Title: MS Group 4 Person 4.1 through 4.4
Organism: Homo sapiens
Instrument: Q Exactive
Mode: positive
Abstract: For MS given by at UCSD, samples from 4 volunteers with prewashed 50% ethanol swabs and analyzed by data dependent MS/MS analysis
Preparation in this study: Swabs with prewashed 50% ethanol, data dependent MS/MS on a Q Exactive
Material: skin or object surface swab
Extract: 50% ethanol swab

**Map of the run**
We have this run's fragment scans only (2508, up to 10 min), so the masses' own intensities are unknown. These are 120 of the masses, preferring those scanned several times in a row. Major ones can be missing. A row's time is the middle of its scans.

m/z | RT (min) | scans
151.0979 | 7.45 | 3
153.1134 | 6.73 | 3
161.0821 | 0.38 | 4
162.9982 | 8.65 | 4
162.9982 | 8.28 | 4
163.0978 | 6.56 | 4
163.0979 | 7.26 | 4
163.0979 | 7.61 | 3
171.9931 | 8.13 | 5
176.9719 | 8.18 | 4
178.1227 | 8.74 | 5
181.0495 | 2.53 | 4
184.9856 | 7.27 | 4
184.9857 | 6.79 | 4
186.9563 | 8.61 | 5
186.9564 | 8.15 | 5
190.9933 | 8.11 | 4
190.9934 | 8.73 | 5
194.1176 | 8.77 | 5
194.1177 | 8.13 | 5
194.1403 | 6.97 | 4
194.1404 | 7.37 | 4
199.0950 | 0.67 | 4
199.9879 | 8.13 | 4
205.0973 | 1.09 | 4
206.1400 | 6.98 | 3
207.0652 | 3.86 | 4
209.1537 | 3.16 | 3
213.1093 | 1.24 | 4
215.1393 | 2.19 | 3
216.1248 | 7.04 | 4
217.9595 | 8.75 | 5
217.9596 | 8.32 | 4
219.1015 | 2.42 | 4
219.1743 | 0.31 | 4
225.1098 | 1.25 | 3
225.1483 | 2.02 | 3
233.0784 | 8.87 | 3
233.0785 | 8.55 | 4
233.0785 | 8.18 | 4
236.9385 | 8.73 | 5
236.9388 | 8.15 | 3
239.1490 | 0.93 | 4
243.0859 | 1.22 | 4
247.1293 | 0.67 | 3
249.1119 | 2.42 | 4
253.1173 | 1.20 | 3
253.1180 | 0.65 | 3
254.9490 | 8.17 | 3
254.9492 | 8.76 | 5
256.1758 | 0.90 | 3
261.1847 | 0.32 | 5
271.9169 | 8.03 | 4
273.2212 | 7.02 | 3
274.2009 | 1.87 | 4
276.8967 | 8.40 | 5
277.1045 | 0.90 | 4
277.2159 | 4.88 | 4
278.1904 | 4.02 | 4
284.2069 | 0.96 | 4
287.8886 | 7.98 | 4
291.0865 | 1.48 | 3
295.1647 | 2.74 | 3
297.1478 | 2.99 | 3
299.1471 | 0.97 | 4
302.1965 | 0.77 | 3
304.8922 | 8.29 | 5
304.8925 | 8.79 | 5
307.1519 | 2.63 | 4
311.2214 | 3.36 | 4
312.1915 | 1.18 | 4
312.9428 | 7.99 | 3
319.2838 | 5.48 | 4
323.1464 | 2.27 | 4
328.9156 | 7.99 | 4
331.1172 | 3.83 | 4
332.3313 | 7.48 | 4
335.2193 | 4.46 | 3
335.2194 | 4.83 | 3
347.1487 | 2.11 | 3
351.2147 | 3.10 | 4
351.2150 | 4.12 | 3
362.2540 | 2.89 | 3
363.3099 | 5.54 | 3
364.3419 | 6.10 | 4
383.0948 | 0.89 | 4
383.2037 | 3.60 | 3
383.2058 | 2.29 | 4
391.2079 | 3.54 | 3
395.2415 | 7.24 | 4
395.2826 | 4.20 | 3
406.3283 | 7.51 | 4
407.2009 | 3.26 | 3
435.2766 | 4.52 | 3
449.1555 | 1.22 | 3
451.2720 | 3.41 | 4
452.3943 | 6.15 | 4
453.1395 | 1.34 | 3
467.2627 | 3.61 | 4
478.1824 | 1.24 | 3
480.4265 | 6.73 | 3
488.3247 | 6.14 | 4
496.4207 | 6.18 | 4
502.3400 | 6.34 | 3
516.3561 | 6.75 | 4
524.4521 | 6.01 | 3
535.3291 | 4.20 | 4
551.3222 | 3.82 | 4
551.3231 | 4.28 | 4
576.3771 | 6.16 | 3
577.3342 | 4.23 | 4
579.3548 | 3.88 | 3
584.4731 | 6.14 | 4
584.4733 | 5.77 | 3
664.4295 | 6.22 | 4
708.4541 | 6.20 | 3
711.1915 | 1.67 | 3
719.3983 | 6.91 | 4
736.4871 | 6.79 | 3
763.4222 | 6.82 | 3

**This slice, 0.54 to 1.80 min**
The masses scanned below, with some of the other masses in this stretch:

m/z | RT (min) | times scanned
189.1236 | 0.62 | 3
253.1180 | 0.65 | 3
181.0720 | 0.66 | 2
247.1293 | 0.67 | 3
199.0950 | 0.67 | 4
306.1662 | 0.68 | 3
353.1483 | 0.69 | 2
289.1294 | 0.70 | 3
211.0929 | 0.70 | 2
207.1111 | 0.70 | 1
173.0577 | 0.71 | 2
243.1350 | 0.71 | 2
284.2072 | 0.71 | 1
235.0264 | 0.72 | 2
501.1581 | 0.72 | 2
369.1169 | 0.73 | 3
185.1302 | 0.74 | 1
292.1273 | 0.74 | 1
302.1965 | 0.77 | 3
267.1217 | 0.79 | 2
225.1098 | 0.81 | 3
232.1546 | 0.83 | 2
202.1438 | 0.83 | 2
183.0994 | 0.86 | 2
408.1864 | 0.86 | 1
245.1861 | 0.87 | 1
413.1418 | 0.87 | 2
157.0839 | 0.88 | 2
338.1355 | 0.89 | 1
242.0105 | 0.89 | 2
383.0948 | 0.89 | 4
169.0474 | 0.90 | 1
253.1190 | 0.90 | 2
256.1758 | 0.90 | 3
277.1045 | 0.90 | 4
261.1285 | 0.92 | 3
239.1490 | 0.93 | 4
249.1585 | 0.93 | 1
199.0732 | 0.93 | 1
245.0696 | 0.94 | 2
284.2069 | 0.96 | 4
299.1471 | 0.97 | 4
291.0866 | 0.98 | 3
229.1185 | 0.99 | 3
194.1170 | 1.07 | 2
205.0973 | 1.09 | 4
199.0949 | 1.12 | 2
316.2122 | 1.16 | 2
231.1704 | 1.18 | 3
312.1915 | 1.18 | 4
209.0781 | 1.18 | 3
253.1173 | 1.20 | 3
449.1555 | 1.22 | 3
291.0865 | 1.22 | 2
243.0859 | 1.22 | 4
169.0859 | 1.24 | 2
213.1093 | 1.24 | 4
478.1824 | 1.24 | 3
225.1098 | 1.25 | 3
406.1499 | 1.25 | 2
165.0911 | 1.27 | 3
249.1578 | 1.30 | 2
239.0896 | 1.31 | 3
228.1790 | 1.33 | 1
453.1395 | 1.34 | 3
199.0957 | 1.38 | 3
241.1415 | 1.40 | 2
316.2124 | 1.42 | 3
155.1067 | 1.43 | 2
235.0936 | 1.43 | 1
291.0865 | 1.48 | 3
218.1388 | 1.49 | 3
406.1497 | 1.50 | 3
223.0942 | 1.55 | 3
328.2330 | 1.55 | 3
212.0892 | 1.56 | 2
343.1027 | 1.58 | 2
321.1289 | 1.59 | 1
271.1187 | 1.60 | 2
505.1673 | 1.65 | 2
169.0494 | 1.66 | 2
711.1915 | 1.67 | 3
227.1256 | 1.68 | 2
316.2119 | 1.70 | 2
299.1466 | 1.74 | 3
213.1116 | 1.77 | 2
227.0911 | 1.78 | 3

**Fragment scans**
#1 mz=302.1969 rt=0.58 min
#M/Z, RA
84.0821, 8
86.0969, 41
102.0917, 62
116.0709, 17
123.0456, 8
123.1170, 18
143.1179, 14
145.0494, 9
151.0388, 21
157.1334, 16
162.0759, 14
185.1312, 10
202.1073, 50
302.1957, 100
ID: Tentative composition C15H28NO5+. (p = 0.66).
Peaks:
  m/z 86.0969 C5H12N+
  m/z 102.0917 C5H12NO+
  m/z 116.0709 C5H10NO2+
  m/z 123.1170 C9H15+
  m/z 145.0494 C6H9O4+
  m/z 151.0388 C8H7O3+
  m/z 162.0759 C6H12NO4+
  m/z 202.1073 C9H16NO4+
  m/z 302.1957 C15H28NO5+ precursor
Candidates for C15H27NO5 [M+H]+, with the chance of each:
  CC1(C)CC(O)CC(C)(C)N1CCOC(=O)CCC(=O)O: 41%
  CC1(C)CC(OC(=O)CCC(=O)O)CC(C)(C)N1CCO: 8%
  something else: 51%

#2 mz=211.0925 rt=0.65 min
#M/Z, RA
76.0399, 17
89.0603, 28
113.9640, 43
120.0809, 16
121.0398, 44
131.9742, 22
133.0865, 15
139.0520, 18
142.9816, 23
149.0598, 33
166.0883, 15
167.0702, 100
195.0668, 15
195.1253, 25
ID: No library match. Formula: undetermined. Fragments with one fitting formula: 133.0865 C6H13O3+, 76.0399 C2H6NO2+. Possible markers: 133.0865 (polyethylene glycol unit).

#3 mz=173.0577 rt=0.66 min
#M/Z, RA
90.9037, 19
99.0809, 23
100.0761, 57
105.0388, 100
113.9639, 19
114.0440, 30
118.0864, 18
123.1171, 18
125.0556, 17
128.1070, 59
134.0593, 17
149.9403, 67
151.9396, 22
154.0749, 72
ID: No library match. Formula: undetermined. Mass differences fit CH4S to 125.0556.

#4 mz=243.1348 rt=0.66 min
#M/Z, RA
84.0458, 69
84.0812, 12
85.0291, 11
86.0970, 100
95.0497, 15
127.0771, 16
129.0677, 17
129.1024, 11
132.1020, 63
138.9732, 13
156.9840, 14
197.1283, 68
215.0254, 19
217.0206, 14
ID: Ion C11H19N2O4+, likely [M+H]+ of C11H18N2O4; structure open. A better scan would help confirm this. (p = 0.77).
Peaks:
  m/z 84.0812 C5H10N+
  m/z 85.0291 C4H5O2+
  m/z 86.0970 C5H12N+
  m/z 95.0497 C6H7O+
  m/z 129.1024 C6H13N2O+
  m/z 132.1020 C6H14NO2+
  m/z 197.1283 C10H17N2O2+ loss of CH2O2
Candidates for C11H18N2O4 [M+H]+, with the chance of each:
  Pyroglutamylleucine, CC(C)CC(NC(=O)C1CCC(=O)N1)C(=O)O: 11%
  CC(C)CC1NC(=O)C(CCC(=O)O)NC1=O: 3%
  something else: 86%

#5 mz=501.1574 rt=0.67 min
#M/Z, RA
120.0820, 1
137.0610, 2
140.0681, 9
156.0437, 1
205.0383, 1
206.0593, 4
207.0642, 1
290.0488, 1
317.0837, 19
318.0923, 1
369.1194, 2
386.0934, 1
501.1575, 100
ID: Ion C20H30NaO13+, likely [M+Na]+ of C20H30O13; structure open. A better scan would help confirm this. (p = 0.92).
Peaks:
  m/z 317.0837 C11H18NaO9+
  m/z 369.1194 C17H21O9+
  m/z 501.1575 C20H30NaO13+ precursor

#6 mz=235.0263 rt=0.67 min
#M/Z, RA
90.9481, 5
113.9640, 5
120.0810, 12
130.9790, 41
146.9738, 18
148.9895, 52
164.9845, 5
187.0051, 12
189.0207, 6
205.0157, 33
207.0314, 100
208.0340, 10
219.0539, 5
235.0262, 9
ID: Likely iron adduct ion: FeC7H15O5+. (p = 0.87)

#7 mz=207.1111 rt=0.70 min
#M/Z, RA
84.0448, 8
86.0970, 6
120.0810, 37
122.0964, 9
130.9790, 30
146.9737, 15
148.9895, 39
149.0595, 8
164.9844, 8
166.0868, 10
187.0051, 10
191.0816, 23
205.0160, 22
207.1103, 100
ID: Tentative composition C9H16N2NaO2+. Another ion of the same compound would help confirm this.

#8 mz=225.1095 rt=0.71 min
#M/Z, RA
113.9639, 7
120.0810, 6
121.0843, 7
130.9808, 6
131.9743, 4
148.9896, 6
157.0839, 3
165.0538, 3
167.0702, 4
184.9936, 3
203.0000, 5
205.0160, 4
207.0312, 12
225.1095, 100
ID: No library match. Formula: undetermined. Fragments with one fitting formula: 120.0810 C8H10N+. Possible markers: 120.0810 (phenylalanine immonium).

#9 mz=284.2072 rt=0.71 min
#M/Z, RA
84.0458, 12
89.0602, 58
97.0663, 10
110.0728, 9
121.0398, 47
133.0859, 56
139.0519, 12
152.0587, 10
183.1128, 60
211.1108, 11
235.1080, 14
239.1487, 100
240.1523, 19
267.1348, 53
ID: Composition C12H30NO6+; not identified further. A better scan would help confirm this.

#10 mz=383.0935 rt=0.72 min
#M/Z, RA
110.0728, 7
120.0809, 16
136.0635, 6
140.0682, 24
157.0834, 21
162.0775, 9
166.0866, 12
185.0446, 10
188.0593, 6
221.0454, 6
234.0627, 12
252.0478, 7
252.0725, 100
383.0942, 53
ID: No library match. Formula: undetermined. Fragments with one fitting formula: 162.0775 C7H8N5+, 120.0809 C8H10N+. Possible markers: 120.0809 (phenylalanine immonium).

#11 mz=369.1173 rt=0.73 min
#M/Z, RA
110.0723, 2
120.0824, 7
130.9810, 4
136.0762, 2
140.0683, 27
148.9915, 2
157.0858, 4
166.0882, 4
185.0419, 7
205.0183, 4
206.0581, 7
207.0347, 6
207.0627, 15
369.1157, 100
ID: Likely magnesium adduct ion: MgC14H22N4O4Cl+. (p = 0.53)

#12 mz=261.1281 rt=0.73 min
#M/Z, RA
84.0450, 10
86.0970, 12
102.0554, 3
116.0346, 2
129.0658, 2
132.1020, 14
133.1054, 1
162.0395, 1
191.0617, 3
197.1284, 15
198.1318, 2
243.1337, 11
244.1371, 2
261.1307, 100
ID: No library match. Formula: undetermined. Fragments with one fitting formula: 132.1020 C6H14NO2+, 129.0658 C5H9N2O2+, 116.0346 C4H6NO3+, 102.0554 C4H8NO2+, 86.0970 C5H12N+, 84.0450 C4H6NO+. Possible markers: 86.0970 (leucine or isoleucine immonium), 84.0450 (glutamate or glutamine fragment).

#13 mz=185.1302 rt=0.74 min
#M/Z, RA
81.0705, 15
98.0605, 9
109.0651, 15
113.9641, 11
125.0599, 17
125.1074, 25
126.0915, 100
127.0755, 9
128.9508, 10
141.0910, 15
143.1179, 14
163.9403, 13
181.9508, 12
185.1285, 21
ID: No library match. Formula: undetermined. Fragments with one fitting formula: 141.0910 C8H13O2+, 127.0755 C7H11O2+, 126.0915 C7H12NO+, 125.1074 C7H13N2+, 125.0599 C7H9O2+, 109.0651 C7H9O+, 98.0605 C5H8NO+, 81.0705 C6H9+.

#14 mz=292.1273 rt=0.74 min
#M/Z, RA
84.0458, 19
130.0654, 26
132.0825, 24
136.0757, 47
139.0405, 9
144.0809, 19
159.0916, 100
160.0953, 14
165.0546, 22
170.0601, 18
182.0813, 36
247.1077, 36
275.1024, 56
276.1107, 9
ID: [M+H]+ of C14H17N3O4; a weak lead is Trp-Ser, NC(Cc1c[nH]c2ccccc12)C(=O)NC(CO)C(=O)O or something close to it. (p = 0.51).
Peaks:
  m/z 130.0654 C9H8N+
  m/z 136.0757 C8H10NO+
  m/z 144.0809 C10H10N+
  m/z 159.0916 C10H11N2+
  m/z 165.0546 C9H9O3+
  m/z 170.0601 C11H8NO+
  m/z 182.0813 C9H12NO3+
  m/z 247.1077 C13H15N2O3+ loss of CH3NO
  m/z 275.1024 C14H15N2O4+ loss of NH3
Candidates for C14H17N3O4 [M+H]+, with the chance of each:
  Trp-Ser, NC(Cc1c[nH]c2ccccc12)C(=O)NC(CO)C(=O)O: 39%
  NC(COC(=O)C(N)Cc1c[nH]c2ccccc12)C(=O)O: 4%
  something else: 57%

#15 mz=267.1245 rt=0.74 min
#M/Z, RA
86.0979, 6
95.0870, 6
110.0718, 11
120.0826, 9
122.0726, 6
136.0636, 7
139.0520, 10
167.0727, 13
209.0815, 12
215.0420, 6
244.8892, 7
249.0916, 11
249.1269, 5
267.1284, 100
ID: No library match. Formula: undetermined.

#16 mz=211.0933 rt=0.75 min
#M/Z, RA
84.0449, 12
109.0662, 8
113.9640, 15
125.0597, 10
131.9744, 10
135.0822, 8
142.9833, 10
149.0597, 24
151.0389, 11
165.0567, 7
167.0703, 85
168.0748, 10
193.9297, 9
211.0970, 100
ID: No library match. Formula: undetermined.

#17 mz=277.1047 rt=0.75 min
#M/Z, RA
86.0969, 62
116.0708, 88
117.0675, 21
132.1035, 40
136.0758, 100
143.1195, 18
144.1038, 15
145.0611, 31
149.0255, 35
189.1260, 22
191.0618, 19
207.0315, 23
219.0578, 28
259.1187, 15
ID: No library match. Formula: undetermined. Fragments with one fitting formula: 145.0611 C5H9N2O3+, 136.0758 C8H10NO+, 116.0708 C5H10NO2+, 86.0969 C5H12N+. Possible markers: 136.0758 (tyrosine immonium), 86.0969 (leucine or isoleucine immonium).

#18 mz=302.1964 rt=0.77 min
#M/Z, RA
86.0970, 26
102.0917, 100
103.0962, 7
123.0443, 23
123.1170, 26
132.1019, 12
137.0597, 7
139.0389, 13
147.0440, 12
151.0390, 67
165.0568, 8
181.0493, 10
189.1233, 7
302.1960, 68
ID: Tentatively CC1(C)CC(OC(=O)CCC(=O)O)CC(C)(C)N1CCO (C15H27NO5, [M+H]+). (p = 0.69).
Peaks:
  m/z 86.0970 C5H12N+
  m/z 102.0917 C5H12NO+
  m/z 123.0443 C7H7O2+
  m/z 123.1170 C9H15+
  m/z 132.1019 C6H14NO2+
  m/z 137.0597 C8H9O2+
  m/z 139.0389 C7H7O3+
  m/z 147.0440 C9H7O2+
  m/z 151.0390 C8H7O3+
  m/z 302.1960 C15H28NO5+ precursor
Candidates for C15H27NO5 [M+H]+, with the chance of each:
  CC1(C)CC(OC(=O)CCC(=O)O)CC(C)(C)N1CCO: 69%
  something else: 31%

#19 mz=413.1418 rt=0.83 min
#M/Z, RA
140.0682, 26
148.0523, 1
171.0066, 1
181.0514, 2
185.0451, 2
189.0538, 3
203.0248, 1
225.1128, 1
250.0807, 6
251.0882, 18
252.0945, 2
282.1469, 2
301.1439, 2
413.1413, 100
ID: Ion C17H26NaO10+, likely [M+Na]+ of C17H26O10; structure open.

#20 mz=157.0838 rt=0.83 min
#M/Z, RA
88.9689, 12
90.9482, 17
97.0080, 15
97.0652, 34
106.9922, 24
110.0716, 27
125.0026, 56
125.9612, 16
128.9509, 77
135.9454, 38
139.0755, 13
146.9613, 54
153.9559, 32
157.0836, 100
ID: Tentative composition C6H14NaO3+. The call may need more than this one scan. Some main peaks are unassigned, so the spectrum may be mixed.

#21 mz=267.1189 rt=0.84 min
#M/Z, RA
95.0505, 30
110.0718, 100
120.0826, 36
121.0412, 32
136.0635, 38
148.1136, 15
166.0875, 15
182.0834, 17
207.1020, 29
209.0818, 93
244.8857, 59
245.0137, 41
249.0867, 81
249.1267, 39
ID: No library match. Formula: undetermined.

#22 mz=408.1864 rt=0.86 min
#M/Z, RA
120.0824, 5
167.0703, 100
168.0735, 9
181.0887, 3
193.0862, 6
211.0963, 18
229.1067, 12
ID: Comes out with scan 19, and the two masses fit one molecule, C17H26O10, as [M+Na]+ there and [M+NH4]+ here. [M+NH4]+ of C17H26O10; a weak lead is COc1cc(CC(O)CO)cc(OC)c1OC1OC(CO)C(O)C(O)C1O or something close to it. (p = 0.53).
Peaks:
  m/z 167.0703 C9H11O3+
  m/z 193.0862 C11H13O3+
  m/z 211.0963 C11H15O4+
  m/z 229.1067 C11H17O5+

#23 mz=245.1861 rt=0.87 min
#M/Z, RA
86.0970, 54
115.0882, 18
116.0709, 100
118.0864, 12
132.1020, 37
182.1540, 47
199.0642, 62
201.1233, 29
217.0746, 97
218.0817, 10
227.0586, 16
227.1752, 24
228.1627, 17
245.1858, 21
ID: Ion C12H25N2O3+, likely [M+H]+ of C12H24N2O3; structure open. (p = 0.78). Likely class: Carboxylic acids and derivatives.
Peaks:
  m/z 86.0970 C5H12N+
  m/z 116.0709 C5H10NO2+
  m/z 118.0864 C5H12NO2+
  m/z 132.1020 C6H14NO2+
  m/z 182.1540 C11H20NO+ loss of CH5NO2
  m/z 201.1233 C9H17N2O3+ loss of C3H8
  m/z 227.1752 C12H23N2O2+ loss of H2O
  m/z 245.1858 C12H25N2O3+ precursor

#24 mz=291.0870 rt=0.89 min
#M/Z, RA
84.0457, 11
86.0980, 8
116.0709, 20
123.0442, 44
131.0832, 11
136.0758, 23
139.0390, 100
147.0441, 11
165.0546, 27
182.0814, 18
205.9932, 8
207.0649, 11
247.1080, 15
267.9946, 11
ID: Tentatively epicatechin, Oc1cc(O)c2c(c1)OC(c1ccc(O)c(O)c1)C(O)C2 (C15H14O6, [M+H]+). (p = 0.59).
Peaks:
  m/z 123.0442 C7H7O2+
  m/z 139.0390 C7H7O3+
  m/z 147.0441 C9H7O2+
  m/z 165.0546 C9H9O3+
  m/z 207.0649 C11H11O4+ loss of C4H4O2
Candidates for C15H14O6 [M+H]+, with the chance of each:
  epicatechin, Oc1cc(O)c2c(c1)OC(c1ccc(O)c(O)c1)C(O)C2: 59%
  Oc1cc(O)c(CC2OC2c2ccc(O)c(O)c2)c(O)c1: 3%
  2-(2,3-dihydroxyphenyl)-3,4-dihydro-2H-chromene-3,5,7-triol, Oc1cc(O)c2c(c1)OC(c1cccc(O)c1O)C(O)C2: 3%
  something else: 35%

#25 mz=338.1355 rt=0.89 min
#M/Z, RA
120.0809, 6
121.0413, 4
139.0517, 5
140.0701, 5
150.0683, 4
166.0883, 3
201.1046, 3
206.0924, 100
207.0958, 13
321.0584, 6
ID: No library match. Formula: undetermined. Mass differences fit C5H8O4 to 206.0924. Fragments with one fitting formula: 120.0809 C8H10N+.

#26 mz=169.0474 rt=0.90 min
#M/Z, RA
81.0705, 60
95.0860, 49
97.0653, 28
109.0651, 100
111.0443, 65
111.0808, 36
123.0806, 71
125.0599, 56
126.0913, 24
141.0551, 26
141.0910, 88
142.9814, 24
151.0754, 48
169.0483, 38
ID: Tentative composition C6H10NaO4+. A better scan would help confirm this. Some main peaks are unassigned, so the spectrum may be mixed.

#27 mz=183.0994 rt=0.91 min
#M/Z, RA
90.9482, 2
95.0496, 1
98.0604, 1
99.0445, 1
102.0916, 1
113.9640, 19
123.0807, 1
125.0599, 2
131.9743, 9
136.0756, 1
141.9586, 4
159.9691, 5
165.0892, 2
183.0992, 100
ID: Tentative composition C6H11N6O+. A better scan would help confirm this.

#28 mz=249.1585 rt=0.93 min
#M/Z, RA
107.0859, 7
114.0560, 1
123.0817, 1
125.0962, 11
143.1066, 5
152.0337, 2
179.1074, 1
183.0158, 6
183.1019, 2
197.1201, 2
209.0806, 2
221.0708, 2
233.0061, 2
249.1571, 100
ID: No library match. Formula: undetermined. Fragments with one fitting formula: 125.0962 C8H13O+, 107.0859 C8H11+.

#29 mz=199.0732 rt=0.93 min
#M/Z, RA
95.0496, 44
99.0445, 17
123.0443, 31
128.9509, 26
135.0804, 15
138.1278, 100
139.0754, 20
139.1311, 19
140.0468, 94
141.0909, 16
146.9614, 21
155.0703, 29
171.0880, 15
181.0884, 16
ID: Tentative composition C11H12NaO2+. Another ion of the same compound would help confirm this. Some main peaks are unassigned, so the spectrum may be mixed.

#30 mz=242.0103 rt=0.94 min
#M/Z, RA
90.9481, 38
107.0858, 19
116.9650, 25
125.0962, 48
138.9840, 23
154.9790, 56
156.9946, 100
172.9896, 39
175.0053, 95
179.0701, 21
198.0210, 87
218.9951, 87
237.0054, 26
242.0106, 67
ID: Likely iron adduct ion: FeC8H12NO4+. (p = 0.76)

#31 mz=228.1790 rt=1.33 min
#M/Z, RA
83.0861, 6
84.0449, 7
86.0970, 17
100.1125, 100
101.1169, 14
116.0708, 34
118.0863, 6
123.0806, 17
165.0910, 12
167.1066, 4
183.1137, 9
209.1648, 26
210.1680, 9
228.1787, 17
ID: Ion C12H23N2O2+, likely [M+H]+ of C12H22N2O2; structure open. The selected precursor is its M+1 isotope peak. (p = 0.74)

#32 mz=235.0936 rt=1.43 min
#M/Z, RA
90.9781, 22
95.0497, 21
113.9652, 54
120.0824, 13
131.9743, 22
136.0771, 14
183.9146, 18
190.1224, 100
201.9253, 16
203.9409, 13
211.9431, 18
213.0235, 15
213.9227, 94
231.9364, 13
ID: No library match. Formula: undetermined. Fragments with one fitting formula: 95.0497 C6H7O+.

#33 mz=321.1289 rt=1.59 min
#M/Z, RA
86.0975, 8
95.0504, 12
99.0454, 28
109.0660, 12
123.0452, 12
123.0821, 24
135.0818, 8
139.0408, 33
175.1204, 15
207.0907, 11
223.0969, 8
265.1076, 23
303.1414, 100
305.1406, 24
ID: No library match. Formula: undetermined.

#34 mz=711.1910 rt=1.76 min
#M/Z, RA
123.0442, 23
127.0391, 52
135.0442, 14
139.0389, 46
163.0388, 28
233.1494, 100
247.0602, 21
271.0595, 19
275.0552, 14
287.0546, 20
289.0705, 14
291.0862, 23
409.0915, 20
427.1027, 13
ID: Ion C35H35O16+, likely [M+H]+ of C35H34O16; structure open. (p = 0.94). Likely class: Flavonoids.
Peaks:
  m/z 123.0442 C7H7O2+
  m/z 127.0391 C6H7O3+
  m/z 135.0442 C8H7O2+
  m/z 139.0389 C7H7O3+
  m/z 163.0388 C9H7O3+
  m/z 247.0602 C13H11O5+
  m/z 271.0595 C15H11O5+
  m/z 275.0552 C14H11O6+
  m/z 287.0546 C15H11O6+
  m/z 289.0705 C15H13O6+
  m/z 291.0862 C15H15O6+
  m/z 409.0915 C22H17O8+
  m/z 427.1027 C22H19O9+
Candidates for C35H34O16 [M+H]+, with the chance of each:
  Oc1cc(O)c2c(c1)OC(c1ccc(O)c(O)c1)C(OC1OCC(O)C(O)C1O)C2c1c(O)cc(O)c2c1OC(c1ccc(O)c(O)c1)C(O)C2 (in silico): 16%
  Oc1cc(O)c2c(c1)OC(c1ccc(O)c(O)c1)C(O)C2c1c(OC2OCC(O)C(O)C2O)cc(O)c2c1OC(c1ccc(O)c(O)c1)C(O)C2: 6%
  something else: 78%

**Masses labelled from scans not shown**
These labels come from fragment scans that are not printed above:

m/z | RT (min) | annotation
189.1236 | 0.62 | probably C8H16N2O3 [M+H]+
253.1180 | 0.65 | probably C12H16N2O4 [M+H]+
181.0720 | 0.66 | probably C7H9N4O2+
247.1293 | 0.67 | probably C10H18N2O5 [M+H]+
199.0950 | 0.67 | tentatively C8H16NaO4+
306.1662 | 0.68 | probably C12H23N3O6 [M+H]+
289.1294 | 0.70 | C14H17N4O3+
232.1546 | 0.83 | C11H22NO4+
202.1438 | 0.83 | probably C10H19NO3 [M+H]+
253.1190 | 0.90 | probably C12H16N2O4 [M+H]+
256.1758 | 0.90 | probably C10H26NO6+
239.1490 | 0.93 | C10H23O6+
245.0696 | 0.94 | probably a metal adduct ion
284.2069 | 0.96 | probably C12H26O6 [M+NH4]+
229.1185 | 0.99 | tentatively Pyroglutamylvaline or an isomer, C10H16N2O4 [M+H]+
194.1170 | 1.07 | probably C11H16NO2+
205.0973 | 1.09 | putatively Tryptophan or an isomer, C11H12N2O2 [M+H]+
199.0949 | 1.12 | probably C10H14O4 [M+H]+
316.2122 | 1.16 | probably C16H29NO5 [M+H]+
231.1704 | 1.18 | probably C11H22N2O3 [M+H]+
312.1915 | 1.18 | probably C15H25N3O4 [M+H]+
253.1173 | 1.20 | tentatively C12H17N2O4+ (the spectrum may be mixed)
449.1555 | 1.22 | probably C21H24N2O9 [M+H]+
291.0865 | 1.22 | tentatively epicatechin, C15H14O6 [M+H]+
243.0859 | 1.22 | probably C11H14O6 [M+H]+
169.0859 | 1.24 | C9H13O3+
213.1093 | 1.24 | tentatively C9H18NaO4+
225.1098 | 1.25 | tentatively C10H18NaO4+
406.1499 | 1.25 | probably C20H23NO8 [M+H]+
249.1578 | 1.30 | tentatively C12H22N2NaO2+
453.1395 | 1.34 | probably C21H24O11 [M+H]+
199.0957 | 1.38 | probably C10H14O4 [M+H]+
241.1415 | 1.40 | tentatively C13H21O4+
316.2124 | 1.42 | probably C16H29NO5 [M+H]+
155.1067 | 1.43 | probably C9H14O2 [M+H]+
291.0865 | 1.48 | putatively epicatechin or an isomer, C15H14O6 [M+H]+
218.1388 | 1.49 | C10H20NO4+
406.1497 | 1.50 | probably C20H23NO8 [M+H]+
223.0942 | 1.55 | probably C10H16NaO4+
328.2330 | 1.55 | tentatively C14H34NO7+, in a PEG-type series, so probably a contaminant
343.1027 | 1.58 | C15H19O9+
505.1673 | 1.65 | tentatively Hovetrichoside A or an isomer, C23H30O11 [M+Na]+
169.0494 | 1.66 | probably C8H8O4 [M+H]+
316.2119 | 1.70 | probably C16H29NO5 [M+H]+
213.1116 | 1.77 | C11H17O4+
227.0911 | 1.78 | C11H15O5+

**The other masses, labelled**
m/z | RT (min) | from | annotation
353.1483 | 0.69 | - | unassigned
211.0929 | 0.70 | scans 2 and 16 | unassigned
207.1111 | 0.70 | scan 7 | tentatively C9H16N2NaO2+
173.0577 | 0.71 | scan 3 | unassigned
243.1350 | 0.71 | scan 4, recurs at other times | probably C11H18N2O4 [M+H]+ (perhaps background, or a peak's tail)
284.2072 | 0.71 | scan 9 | probably C12H30NO6+
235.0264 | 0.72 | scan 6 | probably an iron adduct ion
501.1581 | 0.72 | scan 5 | probably C20H30O13 [M+Na]+
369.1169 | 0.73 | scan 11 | probably a magnesium adduct ion
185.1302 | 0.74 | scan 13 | unassigned
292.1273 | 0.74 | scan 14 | tentatively Trp-Ser or an isomer, C14H17N3O4 [M+H]+
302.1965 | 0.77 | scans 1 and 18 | tentatively CC1(C)CC(OC(=O)CCC(=O)O)CC(C)(C)N1CCO, C15H27NO5 [M+H]+, usually a lab contaminant
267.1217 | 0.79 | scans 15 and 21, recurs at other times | unassigned (perhaps background, or a peak's tail)
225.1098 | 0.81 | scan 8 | unassigned
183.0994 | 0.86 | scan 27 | tentatively C6H11N6O+
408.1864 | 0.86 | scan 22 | tentatively COc1cc(CC(O)CO)cc(OC)c1OC1OC(CO)C(O)C(O)C1O or an isomer, C17H26O10 [M+NH4]+
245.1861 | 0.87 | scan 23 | probably C12H24N2O3 [M+H]+
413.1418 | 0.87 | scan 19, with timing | probably [M+Na]+ of the molecule that gives 408.1864 (tentatively COc1cc(CC(O)CO)cc(OC)c1OC1OC(CO)C(O)C(O)C1O or an isomer)
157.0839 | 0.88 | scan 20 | tentatively C6H14NaO3+ (the spectrum may be mixed)
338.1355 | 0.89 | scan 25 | unassigned
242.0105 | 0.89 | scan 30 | probably an iron adduct ion
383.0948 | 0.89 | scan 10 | unassigned
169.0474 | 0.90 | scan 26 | tentatively C6H10NaO4+ (the spectrum may be mixed)
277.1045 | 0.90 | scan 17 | unassigned
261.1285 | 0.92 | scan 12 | unassigned
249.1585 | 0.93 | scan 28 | unassigned
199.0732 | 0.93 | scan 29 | tentatively C11H12NaO2+ (the spectrum may be mixed)
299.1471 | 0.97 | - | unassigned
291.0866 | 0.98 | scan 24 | tentatively epicatechin, C15H14O6 [M+H]+
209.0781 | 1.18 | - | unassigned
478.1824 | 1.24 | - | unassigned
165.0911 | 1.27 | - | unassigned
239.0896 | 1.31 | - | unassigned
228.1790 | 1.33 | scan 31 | perhaps an isotope peak of C12H23N2O2+
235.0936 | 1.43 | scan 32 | unassigned
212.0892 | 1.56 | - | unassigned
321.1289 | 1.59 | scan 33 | unassigned
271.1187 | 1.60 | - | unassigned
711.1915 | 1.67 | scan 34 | probably C35H34O16 [M+H]+
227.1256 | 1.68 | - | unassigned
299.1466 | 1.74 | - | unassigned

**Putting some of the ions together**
- At 0.86 min, 2 masses probably come from one molecule, tentatively COc1cc(CC(O)CO)cc(OC)c1OC1OC(CO)C(O)C(O)C1O or an isomer (C17H26O10): 408.1864 [M+NH4]+ and 413.1418 [M+Na]+.